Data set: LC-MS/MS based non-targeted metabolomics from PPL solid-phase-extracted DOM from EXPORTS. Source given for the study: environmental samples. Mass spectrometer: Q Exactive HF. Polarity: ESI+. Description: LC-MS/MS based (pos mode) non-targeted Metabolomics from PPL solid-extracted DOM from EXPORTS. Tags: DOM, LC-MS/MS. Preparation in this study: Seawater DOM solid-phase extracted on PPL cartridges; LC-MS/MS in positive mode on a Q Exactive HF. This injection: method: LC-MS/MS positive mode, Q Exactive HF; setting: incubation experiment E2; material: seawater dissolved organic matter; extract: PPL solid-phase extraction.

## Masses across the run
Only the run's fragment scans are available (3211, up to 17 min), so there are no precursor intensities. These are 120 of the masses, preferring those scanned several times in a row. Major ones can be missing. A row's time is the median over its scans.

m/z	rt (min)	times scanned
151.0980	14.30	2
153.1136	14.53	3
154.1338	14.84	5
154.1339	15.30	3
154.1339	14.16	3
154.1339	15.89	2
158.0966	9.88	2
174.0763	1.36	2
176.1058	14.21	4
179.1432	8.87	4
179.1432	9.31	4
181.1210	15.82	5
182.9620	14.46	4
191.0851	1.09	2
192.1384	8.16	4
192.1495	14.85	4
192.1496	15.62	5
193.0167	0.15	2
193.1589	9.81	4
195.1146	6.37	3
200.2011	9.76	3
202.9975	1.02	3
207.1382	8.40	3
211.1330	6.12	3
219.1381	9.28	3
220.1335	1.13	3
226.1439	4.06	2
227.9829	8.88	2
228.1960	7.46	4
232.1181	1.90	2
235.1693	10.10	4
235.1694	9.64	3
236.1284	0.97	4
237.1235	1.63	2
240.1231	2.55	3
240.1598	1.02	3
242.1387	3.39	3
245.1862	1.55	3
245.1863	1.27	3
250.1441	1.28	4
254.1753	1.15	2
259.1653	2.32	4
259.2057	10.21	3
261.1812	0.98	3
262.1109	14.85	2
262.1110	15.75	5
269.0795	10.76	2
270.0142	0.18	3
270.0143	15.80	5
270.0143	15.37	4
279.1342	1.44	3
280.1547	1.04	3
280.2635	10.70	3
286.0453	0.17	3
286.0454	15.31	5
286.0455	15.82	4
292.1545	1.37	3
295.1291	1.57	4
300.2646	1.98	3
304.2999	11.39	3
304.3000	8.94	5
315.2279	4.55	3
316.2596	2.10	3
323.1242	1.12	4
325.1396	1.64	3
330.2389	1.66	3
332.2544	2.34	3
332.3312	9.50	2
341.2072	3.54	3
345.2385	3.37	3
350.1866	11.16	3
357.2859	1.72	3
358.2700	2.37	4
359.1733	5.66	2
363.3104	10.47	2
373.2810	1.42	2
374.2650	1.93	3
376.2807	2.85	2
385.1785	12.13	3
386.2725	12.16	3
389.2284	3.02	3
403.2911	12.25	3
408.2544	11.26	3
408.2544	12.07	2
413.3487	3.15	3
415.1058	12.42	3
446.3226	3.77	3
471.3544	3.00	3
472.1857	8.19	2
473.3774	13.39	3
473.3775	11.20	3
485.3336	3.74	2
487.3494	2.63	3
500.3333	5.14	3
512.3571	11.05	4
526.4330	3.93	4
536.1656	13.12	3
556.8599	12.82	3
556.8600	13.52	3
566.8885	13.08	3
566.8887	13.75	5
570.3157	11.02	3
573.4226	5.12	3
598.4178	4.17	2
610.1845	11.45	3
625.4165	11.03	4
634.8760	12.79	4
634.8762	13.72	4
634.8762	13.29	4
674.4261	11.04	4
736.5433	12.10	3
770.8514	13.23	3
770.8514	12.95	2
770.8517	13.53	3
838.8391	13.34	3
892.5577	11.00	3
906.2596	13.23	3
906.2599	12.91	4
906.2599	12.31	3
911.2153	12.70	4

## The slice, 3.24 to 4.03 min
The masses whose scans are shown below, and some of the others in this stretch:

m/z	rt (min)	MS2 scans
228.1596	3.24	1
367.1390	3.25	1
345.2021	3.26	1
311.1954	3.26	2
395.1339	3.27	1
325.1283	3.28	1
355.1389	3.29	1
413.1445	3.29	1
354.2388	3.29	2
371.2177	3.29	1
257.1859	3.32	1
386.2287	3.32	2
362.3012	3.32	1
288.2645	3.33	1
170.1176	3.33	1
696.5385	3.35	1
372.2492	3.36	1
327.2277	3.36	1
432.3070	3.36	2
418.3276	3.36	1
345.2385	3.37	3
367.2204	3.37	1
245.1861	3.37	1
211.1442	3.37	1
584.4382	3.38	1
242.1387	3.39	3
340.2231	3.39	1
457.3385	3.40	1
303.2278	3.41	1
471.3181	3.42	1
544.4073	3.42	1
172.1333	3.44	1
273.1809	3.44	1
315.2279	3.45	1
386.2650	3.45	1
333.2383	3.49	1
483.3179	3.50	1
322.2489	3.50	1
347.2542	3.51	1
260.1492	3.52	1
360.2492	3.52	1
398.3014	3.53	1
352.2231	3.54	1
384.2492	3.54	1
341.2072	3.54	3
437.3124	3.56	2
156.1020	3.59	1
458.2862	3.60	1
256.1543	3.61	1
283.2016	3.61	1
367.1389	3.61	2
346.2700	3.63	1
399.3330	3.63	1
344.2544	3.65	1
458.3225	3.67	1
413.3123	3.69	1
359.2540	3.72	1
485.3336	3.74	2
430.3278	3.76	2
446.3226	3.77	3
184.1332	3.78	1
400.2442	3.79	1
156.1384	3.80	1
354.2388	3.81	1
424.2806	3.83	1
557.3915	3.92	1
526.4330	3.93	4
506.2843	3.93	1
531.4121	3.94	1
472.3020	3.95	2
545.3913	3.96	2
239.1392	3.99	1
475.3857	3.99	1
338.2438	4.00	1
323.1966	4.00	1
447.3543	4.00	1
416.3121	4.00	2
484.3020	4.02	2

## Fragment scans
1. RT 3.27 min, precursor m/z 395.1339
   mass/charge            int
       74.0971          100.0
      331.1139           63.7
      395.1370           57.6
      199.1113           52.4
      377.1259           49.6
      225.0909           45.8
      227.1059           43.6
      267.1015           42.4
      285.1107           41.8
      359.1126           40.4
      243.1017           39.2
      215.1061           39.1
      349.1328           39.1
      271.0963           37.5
Likely formula C19H22O9 ([M+H]+, ion C19H23O9+).

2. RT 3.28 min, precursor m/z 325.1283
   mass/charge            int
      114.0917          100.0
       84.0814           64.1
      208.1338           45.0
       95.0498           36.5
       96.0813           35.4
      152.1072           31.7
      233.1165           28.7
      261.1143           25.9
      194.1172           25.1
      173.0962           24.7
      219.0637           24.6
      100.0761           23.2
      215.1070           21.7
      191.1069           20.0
Small ions: 152.1072 C9H14NO+, 114.0917 C6H12NO+, 100.0761 C5H10NO+, 96.0813 C6H10N+, 95.0498 C6H7O+, 84.0814 C5H10N+.

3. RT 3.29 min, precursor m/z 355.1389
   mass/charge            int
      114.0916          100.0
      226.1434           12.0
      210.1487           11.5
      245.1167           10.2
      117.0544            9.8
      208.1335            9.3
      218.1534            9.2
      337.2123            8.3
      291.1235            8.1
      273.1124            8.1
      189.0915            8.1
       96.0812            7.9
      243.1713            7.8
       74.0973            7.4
Best ion formula, uncertain: C17H23O8+. This scan alone may not settle the call. Much of the strong signal is not assigned to this ion.

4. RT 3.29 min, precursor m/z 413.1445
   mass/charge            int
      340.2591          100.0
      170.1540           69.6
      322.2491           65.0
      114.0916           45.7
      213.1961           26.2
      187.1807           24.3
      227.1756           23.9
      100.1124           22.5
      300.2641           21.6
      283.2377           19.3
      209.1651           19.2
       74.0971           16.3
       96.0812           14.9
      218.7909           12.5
Ion formula C19H25O10+; adduct and structure open. This scan alone may not settle the call. Much of the strong signal is not assigned to this ion.

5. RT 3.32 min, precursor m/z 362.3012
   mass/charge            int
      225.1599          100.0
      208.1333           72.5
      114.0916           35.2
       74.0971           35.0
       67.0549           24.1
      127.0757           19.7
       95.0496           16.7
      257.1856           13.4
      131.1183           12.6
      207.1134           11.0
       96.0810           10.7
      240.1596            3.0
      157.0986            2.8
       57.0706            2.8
Candidate ion formulas, none certain: C18H40N3O4+ 0.11. Small ions: 131.1183 C6H15N2O+, 127.0757 C7H11O2+, 114.0916 C6H12NO+, 96.0810 C6H10N+, 95.0496 C6H7O+, 74.0971 C4H12N+, 67.0549 C5H7+.

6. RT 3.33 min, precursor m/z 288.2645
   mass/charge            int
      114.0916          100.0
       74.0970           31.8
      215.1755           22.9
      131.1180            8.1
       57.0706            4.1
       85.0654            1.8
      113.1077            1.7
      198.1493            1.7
Candidate ion formulas, none certain: C15H34N3O2+ 0.80. Top candidate: [M+H]+ of C15H33N3O2. Assuming C15H34N3O2+: fragments: 215.1755 C11H23N2O2+, 131.1180 C6H15N2O+, 114.0916 C6H12NO+, 74.0970 C4H12N+, 57.0706 C4H9+.

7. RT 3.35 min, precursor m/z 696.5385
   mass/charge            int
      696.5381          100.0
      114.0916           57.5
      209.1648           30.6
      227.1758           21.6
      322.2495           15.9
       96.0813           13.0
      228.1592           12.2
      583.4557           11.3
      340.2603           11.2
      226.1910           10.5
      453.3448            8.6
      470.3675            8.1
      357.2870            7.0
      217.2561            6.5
Likely formula C36H69N7O6 ([M+H]+, ion C36H70N7O6+).
Candidates, with the chance of each:
  NCCCCCC(=O)NCCCCCC(=O)NCCCCCC(=O)NCCCCCC(=O)NCCCCCC(=O)NCCCCCC(N)=O as [M+H]+ (in silico), p=0.19
  O=C1CCCCCNC(=O)CCCCCNC(=O)CCCCCNC(=O)CCCCCNC(=O)CCCCCNC(=O)CCCCCN1 as [M+NH4]+, p=0.03
  something else, p=0.78
Peak formulas, by exact mass:
  96.0813 C6H10N+
  114.0916 C6H12NO+
  209.1648 C12H21N2O+
  227.1758 C12H23N2O2+
  322.2495 C18H32N3O2+
  340.2603 C18H34N3O3+
  357.2870 C18H37N4O3+
  453.3448 C24H45N4O4+
  470.3675 C19H48N7O6+
  583.4557 C30H59N6O5+ loss of C6H11NO
  696.5381 C36H70N7O6+ (precursor)

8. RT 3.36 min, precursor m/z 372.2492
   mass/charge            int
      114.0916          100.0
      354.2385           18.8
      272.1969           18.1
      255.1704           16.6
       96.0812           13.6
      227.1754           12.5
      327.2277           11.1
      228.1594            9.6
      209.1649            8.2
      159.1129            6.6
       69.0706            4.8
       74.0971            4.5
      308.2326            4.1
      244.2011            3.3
Likely formula C18H33N3O5 ([M+H]+, ion C18H34N3O5+).
Candidates for C18H33N3O5 [M+H]+, with the chance of each:
  NC(=O)CCCCCNC(=O)CCCCCNC(=O)CCCCC(=O)O (in silico), p=0.12
  CC(=O)CCC(NC(=O)CCCCCNC(=O)CCCCCN)C(=O)O (in silico), p=0.03
  something else, p=0.85
Peak formulas, by exact mass:
  69.0706 C5H9+
  74.0971 C4H12N+
  96.0812 C6H10N+
  114.0916 C6H12NO+
  159.1129 C7H15N2O2+
  209.1649 C12H21N2O+ loss of C6H13NO4
  227.1754 C12H23N2O2+ loss of C6H11NO3
  228.1594 C12H22NO3+ loss of C6H12N2O2
  255.1704 C13H23N2O3+ loss of C5H11NO2
  272.1969 C13H26N3O3+ loss of C5H8O2

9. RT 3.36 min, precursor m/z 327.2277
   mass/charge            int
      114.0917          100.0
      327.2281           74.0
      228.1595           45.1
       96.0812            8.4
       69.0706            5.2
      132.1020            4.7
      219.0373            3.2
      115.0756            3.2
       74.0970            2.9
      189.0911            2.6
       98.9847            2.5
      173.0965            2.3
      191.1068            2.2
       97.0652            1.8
Best ion formula, uncertain: C17H31N2O4+.
Peak formulas, by exact mass:
  69.0706 C5H9+
  96.0812 C6H10N+
  114.0917 C6H12NO+
  132.1020 C6H14NO2+ loss of C11H17NO2
  228.1595 C12H22NO3+ loss of C5H9NO
  327.2281 C17H31N2O4+ (precursor)

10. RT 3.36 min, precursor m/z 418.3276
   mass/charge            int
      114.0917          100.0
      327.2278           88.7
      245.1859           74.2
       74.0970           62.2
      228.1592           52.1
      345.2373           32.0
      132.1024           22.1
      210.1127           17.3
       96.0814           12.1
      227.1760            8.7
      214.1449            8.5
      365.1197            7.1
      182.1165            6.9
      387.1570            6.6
Best ion formula, uncertain: C21H44N3O5+.
Peak formulas, by exact mass:
  74.0970 C4H12N+
  96.0814 C6H10N+
  114.0917 C6H12NO+
  132.1024 C6H14NO2+
  210.1127 C11H16NO3+
  214.1449 C11H20NO3+
  227.1760 C12H23N2O2+ loss of C9H21NO3
  245.1859 C12H25N2O3+ loss of C9H19NO2

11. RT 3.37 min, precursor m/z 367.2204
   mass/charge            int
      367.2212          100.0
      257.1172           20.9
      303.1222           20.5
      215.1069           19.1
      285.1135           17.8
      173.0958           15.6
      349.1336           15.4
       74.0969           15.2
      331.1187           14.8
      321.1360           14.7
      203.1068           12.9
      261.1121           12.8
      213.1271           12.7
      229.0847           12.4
Likely formula C17H32N2O5 ([M+Na]+, ion C17H32N2NaO5+). Another ion of the same compound would help confirm this.
Peak formulas, by exact mass:
  74.0969 C4H12N+
  173.0958 C12H13O+
  215.1069 C14H15O2+
  367.2212 C17H32N2NaO5+ (precursor)

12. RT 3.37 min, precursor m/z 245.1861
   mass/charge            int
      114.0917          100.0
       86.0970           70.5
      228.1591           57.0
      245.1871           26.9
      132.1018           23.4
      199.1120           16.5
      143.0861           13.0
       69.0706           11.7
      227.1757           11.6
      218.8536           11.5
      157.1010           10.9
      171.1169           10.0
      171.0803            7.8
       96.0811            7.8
Likely formula C12H24N2O3 ([M+H]+, ion C12H25N2O3+). Likely class: Carboxylic acids and derivatives.
Candidates for C12H24N2O3 [M+H]+, with the chance of each:
  2-(6-aminohexanoylamino)-4-methylpentanoic acid, CC(C)CC(NC(=O)CCCCCN)C(=O)O, p=0.14
  NCCCCCNC(=O)CCCCCC(=O)O (in silico), p=0.04
  N-(6-aminohexanoyl)-6-aminohexanoic acid, NCCCCCC(=O)NCCCCCC(=O)O, p=0.03
  something else, p=0.79
Peak formulas, by exact mass:
  69.0706 C5H9+ loss of C7H16N2O3
  86.0970 C5H12N+ loss of C7H13NO3
  96.0811 C6H10N+ loss of C6H15NO3
  114.0917 C6H12NO+ loss of C6H13NO2
  132.1018 C6H14NO2+ loss of C6H11NO
  227.1757 C12H23N2O2+ loss of H2O
  245.1871 C12H25N2O3+ (precursor)

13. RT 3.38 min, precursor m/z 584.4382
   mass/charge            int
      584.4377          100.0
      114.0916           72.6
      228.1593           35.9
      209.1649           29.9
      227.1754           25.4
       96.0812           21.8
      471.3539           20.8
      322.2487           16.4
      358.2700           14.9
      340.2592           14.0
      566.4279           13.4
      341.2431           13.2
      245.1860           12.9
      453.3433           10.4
[M+H]+ of C30H57N5O6, probably NCCCCCC(=O)NCCCCCC(=O)NCCCCCC(=O)NCCCCCC(=O)NCCCCCC(=O)O. Likely class: Fatty Acyls.
Candidates for C30H57N5O6 [M+H]+, with the chance of each:
  NCCCCCC(=O)NCCCCCC(=O)NCCCCCC(=O)NCCCCCC(=O)NCCCCCC(=O)O, p=0.80
  something else, p=0.20
Peak formulas, by exact mass:
  96.0812 C6H10N+
  114.0916 C6H12NO+ (piece *C(=O)CCCCCN)
  209.1649 C12H21N2O+
  227.1754 C12H23N2O2+ (piece *C(=O)CCCCCNC(=O)CCCCCN)
  245.1860 C12H25N2O3+ (piece *NCCCCCC(=O)NCCCCCC(=O)O)
  341.2431 C16H31N5O3+•
  566.4279 C30H56N5O5+ loss of H2O
  584.4377 C30H58N5O6+ (precursor)

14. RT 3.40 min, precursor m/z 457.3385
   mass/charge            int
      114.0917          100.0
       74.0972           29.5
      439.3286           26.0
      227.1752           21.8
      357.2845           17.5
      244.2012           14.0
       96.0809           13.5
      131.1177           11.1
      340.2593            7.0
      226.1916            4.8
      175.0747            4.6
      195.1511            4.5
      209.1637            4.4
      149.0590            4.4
Likely formula C23H44N4O5 ([M+H]+, ion C23H45N4O5+).
Peak formulas, by exact mass:
  74.0972 C4H12N+
  96.0809 C6H10N+
  114.0917 C6H12NO+
  131.1177 C6H15N2O+
  226.1916 C12H24N3O+
  439.3286 C23H43N4O4+ loss of H2O

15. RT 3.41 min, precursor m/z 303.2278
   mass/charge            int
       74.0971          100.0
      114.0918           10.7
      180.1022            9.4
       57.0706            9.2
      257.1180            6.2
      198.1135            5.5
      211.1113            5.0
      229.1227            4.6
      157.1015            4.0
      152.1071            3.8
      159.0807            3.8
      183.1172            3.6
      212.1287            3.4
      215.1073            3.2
Candidate ion formulas, none certain: C15H31N2O4+ 0.47. Small ions: 114.0918 C6H12NO+, 74.0971 C4H12N+, 57.0706 C4H9+.

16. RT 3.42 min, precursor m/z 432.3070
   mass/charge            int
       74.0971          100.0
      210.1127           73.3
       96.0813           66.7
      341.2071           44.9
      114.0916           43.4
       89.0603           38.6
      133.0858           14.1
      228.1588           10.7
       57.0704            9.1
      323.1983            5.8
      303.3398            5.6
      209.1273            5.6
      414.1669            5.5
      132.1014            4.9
Best ion formula, uncertain: C21H42N3O6+. This scan alone may not settle the call.
Peak formulas, by exact mass:
  57.0704 C4H9+
  74.0971 C4H12N+
  96.0813 C6H10N+
  114.0916 C6H12NO+
  210.1127 C11H16NO3+

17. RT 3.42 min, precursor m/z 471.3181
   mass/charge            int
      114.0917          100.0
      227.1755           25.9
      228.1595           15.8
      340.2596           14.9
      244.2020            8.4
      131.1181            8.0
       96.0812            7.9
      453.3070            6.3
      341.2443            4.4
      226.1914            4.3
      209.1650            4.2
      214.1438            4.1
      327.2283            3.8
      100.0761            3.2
Likely formula C23H42N4O6 ([M+H]+, ion C23H43N4O6+). Likely class: Fatty Acyls.
Candidates for C23H42N4O6 [M+H]+, with the chance of each:
  NC(=O)CCCCCNC(=O)CCCCCNC(=O)CCCCCNC(=O)CCCC(=O)O (in silico), p=0.10
  something else, p=0.90
Peak formulas, by exact mass:
  96.0812 C6H10N+
  114.0917 C6H12NO+
  131.1181 C6H15N2O+
  209.1650 C12H21N2O+
  214.1438 C11H20NO3+
  226.1914 C12H24N3O+
  227.1755 C12H23N2O2+
  228.1595 C12H22NO3+
  244.2020 C12H26N3O2+
  340.2596 C18H34N3O3+ loss of C5H9NO3
  341.2443 C18H33N2O4+ loss of C5H10N2O2

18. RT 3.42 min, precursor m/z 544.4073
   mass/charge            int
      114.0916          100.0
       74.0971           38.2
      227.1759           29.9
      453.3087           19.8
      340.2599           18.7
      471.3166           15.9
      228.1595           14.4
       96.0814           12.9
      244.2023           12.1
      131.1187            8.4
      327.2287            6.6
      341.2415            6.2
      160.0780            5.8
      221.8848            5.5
Small ions: 131.1187 C6H15N2O+, 114.0916 C6H12NO+, 96.0814 C6H10N+, 74.0971 C4H12N+.

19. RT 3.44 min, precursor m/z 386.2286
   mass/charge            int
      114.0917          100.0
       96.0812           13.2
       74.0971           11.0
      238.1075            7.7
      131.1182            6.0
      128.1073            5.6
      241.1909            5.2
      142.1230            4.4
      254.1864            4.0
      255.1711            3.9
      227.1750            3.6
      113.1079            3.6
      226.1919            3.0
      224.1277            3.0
Likely formula C18H31N3O6 ([M+H]+, ion C18H32N3O6+).
Peak formulas, by exact mass:
  74.0971 C4H12N+
  96.0812 C6H10N+
  114.0917 C6H12NO+
  128.1073 C7H14NO+
  131.1182 C6H15N2O+
  142.1230 C8H16NO+
  238.1075 C12H16NO4+ loss of C6H16N2O2
  241.1909 C13H25N2O2+ loss of C5H7NO4
  254.1864 C13H24N3O2+ loss of C5H8O4

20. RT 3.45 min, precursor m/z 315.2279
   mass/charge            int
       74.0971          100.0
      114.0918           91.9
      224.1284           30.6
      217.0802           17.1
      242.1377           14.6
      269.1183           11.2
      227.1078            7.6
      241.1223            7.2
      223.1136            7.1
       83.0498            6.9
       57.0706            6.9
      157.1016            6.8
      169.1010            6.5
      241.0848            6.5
Best ion formula, uncertain: C16H31N2O4+.
Peak formulas, by exact mass:
  57.0706 C4H9+
  74.0971 C4H12N+
  83.0498 C5H7O+
  114.0918 C6H12NO+
  157.1016 C12H13+
  169.1010 C13H13+

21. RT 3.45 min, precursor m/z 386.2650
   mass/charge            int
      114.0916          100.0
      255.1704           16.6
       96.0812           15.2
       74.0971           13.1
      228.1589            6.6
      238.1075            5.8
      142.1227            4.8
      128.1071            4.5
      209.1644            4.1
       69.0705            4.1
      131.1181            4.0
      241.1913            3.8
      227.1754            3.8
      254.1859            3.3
Likely formula C19H35N3O5 ([M+H]+, ion C19H36N3O5+).
Peak formulas, by exact mass:
  69.0705 C5H9+
  74.0971 C4H12N+
  96.0812 C6H10N+
  114.0916 C6H12NO+
  128.1071 C7H14NO+
  142.1227 C8H16NO+
  255.1704 C13H23N2O3+ loss of C6H13NO2

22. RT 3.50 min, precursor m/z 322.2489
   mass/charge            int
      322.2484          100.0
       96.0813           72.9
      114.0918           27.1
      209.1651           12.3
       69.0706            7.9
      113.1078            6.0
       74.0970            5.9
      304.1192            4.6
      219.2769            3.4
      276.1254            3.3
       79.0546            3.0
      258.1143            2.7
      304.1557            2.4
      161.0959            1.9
Ion formula C18H32N3O2+; adduct and structure open.
Candidates for C18H33N3O3 [M+H-H2O]+, with the chance of each:
  O=C1CCCCCNC(=O)CCCCCNC(=O)CCCCCN1, p=0.13
  something else, p=0.87
Peak formulas, by exact mass:
  69.0706 C5H9+
  74.0970 C4H12N+
  79.0546 C6H7+
  96.0813 C6H10N+
  113.1078 C6H13N2+
  114.0918 C6H12NO+
  209.1651 C12H21N2O+ loss of C6H11NO
  322.2484 C18H32N3O2+ (precursor)

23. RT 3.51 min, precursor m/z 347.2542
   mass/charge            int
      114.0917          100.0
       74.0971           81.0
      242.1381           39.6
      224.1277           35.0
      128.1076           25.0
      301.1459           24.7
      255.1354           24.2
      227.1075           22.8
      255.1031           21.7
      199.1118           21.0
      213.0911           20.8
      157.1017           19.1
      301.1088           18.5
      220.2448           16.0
Small ions: 128.1076 C7H14NO+, 114.0917 C6H12NO+, 74.0971 C4H12N+.

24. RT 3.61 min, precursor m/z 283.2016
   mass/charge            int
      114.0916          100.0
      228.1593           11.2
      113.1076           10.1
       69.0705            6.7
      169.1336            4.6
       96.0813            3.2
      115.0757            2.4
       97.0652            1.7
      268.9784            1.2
Best ion formula, uncertain: C15H27N2O3+. Another ion of the same compound would help confirm this.
Peak formulas, by exact mass:
  69.0705 C5H9+
  113.1076 C6H13N2+ loss of C9H14O3
  114.0916 C6H12NO+ loss of C9H15NO2
  169.1336 C9H17N2O+ loss of C6H10O2
  228.1593 C12H22NO3+ loss of C3H5N

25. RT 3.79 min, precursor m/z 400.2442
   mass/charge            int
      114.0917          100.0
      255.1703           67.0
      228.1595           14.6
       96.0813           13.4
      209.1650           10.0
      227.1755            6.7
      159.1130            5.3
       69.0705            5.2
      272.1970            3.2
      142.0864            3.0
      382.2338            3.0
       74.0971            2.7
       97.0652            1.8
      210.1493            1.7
Best ion formula, uncertain: C19H34N3O6+. Another ion of the same compound would help confirm this.
Peak formulas, by exact mass:
  69.0705 C5H9+
  96.0813 C6H10N+
  114.0917 C6H12NO+
  159.1130 C7H15N2O2+
  209.1650 C12H21N2O+ loss of C7H13NO5
  227.1755 C12H23N2O2+ loss of C7H11NO4
  228.1595 C12H22NO3+ loss of C7H12N2O3
  255.1703 C13H23N2O3+ loss of C6H11NO3

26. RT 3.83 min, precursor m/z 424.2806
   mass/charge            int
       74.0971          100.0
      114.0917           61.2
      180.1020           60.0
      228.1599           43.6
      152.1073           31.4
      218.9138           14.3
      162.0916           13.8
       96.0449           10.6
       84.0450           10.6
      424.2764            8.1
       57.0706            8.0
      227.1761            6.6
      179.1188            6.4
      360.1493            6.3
Ion formula C22H38N3O5+; adduct and structure open.
Peak formulas, by exact mass:
  57.0706 C4H9+
  74.0971 C4H12N+
  84.0450 C4H6NO+
  96.0449 C5H6NO+
  114.0917 C6H12NO+
  152.1073 C9H14NO+
  162.0916 C10H12NO+
  179.1188 C10H15N2O+
  180.1020 C10H14NO2+
  227.1761 C12H23N2O2+ loss of C10H15NO3
  228.1599 C12H22NO3+ loss of C10H16N2O2

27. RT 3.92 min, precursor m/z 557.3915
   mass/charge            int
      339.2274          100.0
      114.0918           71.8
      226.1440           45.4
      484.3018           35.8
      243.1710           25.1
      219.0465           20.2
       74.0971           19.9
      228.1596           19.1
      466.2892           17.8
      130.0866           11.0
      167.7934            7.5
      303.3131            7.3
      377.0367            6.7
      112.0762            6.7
Candidate ion formulas, none certain: C28H53N4O7+ 0.24. Small ions: 130.0866 C6H12NO2+, 114.0918 C6H12NO+, 112.0762 C6H10NO+, 74.0971 C4H12N+.

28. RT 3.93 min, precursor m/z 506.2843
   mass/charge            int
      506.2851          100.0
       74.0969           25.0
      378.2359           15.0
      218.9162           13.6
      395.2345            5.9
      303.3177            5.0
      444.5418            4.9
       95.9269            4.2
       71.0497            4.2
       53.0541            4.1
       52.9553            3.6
Small ions: 74.0969 C4H12N+, 71.0497 C4H7O+.

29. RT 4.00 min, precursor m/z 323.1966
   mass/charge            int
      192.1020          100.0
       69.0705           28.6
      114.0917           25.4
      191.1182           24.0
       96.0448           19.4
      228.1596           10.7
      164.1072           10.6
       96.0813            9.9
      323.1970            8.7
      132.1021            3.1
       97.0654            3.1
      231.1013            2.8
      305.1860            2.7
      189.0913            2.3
Likely formula C17H26N2O4 ([M+H]+, ion C17H27N2O4+).
Peak formulas, by exact mass:
  69.0705 C5H9+
  96.0448 C5H6NO+
  96.0813 C6H10N+
  114.0917 C6H12NO+
  164.1072 C10H14NO+ loss of C7H13NO3
  191.1182 C11H15N2O+ loss of C6H12O3
  192.1020 C11H14NO2+ loss of C6H13NO2
  228.1596 C12H22NO3+ loss of C5H5NO
  323.1970 C17H27N2O4+ (precursor)

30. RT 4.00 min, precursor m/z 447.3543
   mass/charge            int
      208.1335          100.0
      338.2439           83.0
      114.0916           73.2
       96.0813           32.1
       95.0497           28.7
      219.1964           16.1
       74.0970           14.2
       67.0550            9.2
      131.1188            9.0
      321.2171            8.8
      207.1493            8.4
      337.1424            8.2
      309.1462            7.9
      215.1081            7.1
Small ions: 131.1188 C6H15N2O+, 114.0916 C6H12NO+, 96.0813 C6H10N+, 95.0497 C6H7O+, 74.0970 C4H12N+, 67.0550 C5H7+.

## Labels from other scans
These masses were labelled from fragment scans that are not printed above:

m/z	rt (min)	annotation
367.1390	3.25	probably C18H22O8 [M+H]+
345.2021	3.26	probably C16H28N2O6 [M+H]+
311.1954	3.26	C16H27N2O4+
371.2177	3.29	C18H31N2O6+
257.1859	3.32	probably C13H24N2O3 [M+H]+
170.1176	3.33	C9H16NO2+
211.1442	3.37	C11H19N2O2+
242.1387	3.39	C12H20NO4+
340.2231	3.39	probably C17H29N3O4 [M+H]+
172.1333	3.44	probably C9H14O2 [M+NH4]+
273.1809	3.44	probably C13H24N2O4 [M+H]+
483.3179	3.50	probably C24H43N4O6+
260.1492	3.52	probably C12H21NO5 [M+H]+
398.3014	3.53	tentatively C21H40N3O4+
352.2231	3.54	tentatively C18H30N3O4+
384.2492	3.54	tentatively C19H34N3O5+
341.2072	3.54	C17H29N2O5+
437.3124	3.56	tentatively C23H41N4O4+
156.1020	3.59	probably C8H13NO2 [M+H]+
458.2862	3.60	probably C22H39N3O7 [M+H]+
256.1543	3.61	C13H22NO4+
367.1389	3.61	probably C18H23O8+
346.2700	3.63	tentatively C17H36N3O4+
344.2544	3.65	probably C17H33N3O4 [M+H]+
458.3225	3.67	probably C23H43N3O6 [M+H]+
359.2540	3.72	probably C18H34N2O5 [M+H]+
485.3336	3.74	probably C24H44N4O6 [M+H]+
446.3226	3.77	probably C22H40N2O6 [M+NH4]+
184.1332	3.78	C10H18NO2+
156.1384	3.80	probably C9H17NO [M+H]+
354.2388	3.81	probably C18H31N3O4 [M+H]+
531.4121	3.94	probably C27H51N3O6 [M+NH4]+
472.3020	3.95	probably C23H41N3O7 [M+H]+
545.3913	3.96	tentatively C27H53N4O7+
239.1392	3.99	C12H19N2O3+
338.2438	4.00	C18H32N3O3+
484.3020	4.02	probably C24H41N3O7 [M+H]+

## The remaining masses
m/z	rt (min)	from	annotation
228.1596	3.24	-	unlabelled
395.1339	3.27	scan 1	probably C19H22O9 [M+H]+
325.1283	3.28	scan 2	unlabelled
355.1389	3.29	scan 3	tentatively C17H23O8+ (the spectrum may be mixed)
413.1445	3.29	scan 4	probably C19H25O10+ (the spectrum may be mixed)
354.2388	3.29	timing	probably [M+H-H2O]+ of the molecule that gives 372.2492 (C18H33N3O5)
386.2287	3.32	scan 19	probably C18H31N3O6 [M+H]+
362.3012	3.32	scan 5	unlabelled
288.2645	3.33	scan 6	unlabelled
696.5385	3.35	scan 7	probably C36H69N7O6 [M+H]+
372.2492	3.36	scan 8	probably C18H33N3O5 [M+H]+
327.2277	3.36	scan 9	tentatively C17H31N2O4+
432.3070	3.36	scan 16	tentatively C21H42N3O6+
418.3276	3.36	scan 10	tentatively C21H44N3O5+
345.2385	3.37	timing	probably [M+H]+ of the molecule that gives 367.2204 (C17H32N2O5)
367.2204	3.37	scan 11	probably C17H32N2O5 [M+Na]+
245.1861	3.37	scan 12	probably C12H24N2O3 [M+H]+
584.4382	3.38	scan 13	likely NCCCCCC(=O)NCCCCCC(=O)NCCCCCC(=O)NCCCCCC(=O)NCCCCCC(=O)O, C30H57N5O6 [M+H]+, usually a lab contaminant
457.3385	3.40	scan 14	probably C23H44N4O5 [M+H]+
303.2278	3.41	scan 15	unlabelled
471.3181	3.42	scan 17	probably C23H42N4O6 [M+H]+
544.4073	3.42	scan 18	unlabelled
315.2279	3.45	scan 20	tentatively C16H31N2O4+
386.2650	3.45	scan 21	probably C19H35N3O5 [M+H]+
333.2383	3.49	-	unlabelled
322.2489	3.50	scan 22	C18H32N3O2+
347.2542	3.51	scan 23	unlabelled
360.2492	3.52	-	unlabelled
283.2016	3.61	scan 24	tentatively C15H27N2O3+
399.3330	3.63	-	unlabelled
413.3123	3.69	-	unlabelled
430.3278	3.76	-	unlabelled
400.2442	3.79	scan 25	tentatively C19H34N3O6+
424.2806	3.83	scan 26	C22H38N3O5+
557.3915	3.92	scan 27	unlabelled
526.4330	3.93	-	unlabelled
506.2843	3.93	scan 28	unlabelled
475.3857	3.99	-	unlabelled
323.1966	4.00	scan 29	probably C17H26N2O4 [M+H]+
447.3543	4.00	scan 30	unlabelled
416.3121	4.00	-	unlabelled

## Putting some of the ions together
- At 3.36 min, 2 masses probably come from one molecule, C18H33N3O5: 372.2492 [M+H]+ and 354.2388 [M+H-H2O]+.
- At 3.37 min, 2 masses probably come from one molecule, C17H32N2O5: 367.2204 [M+Na]+ and 345.2385 [M+H]+.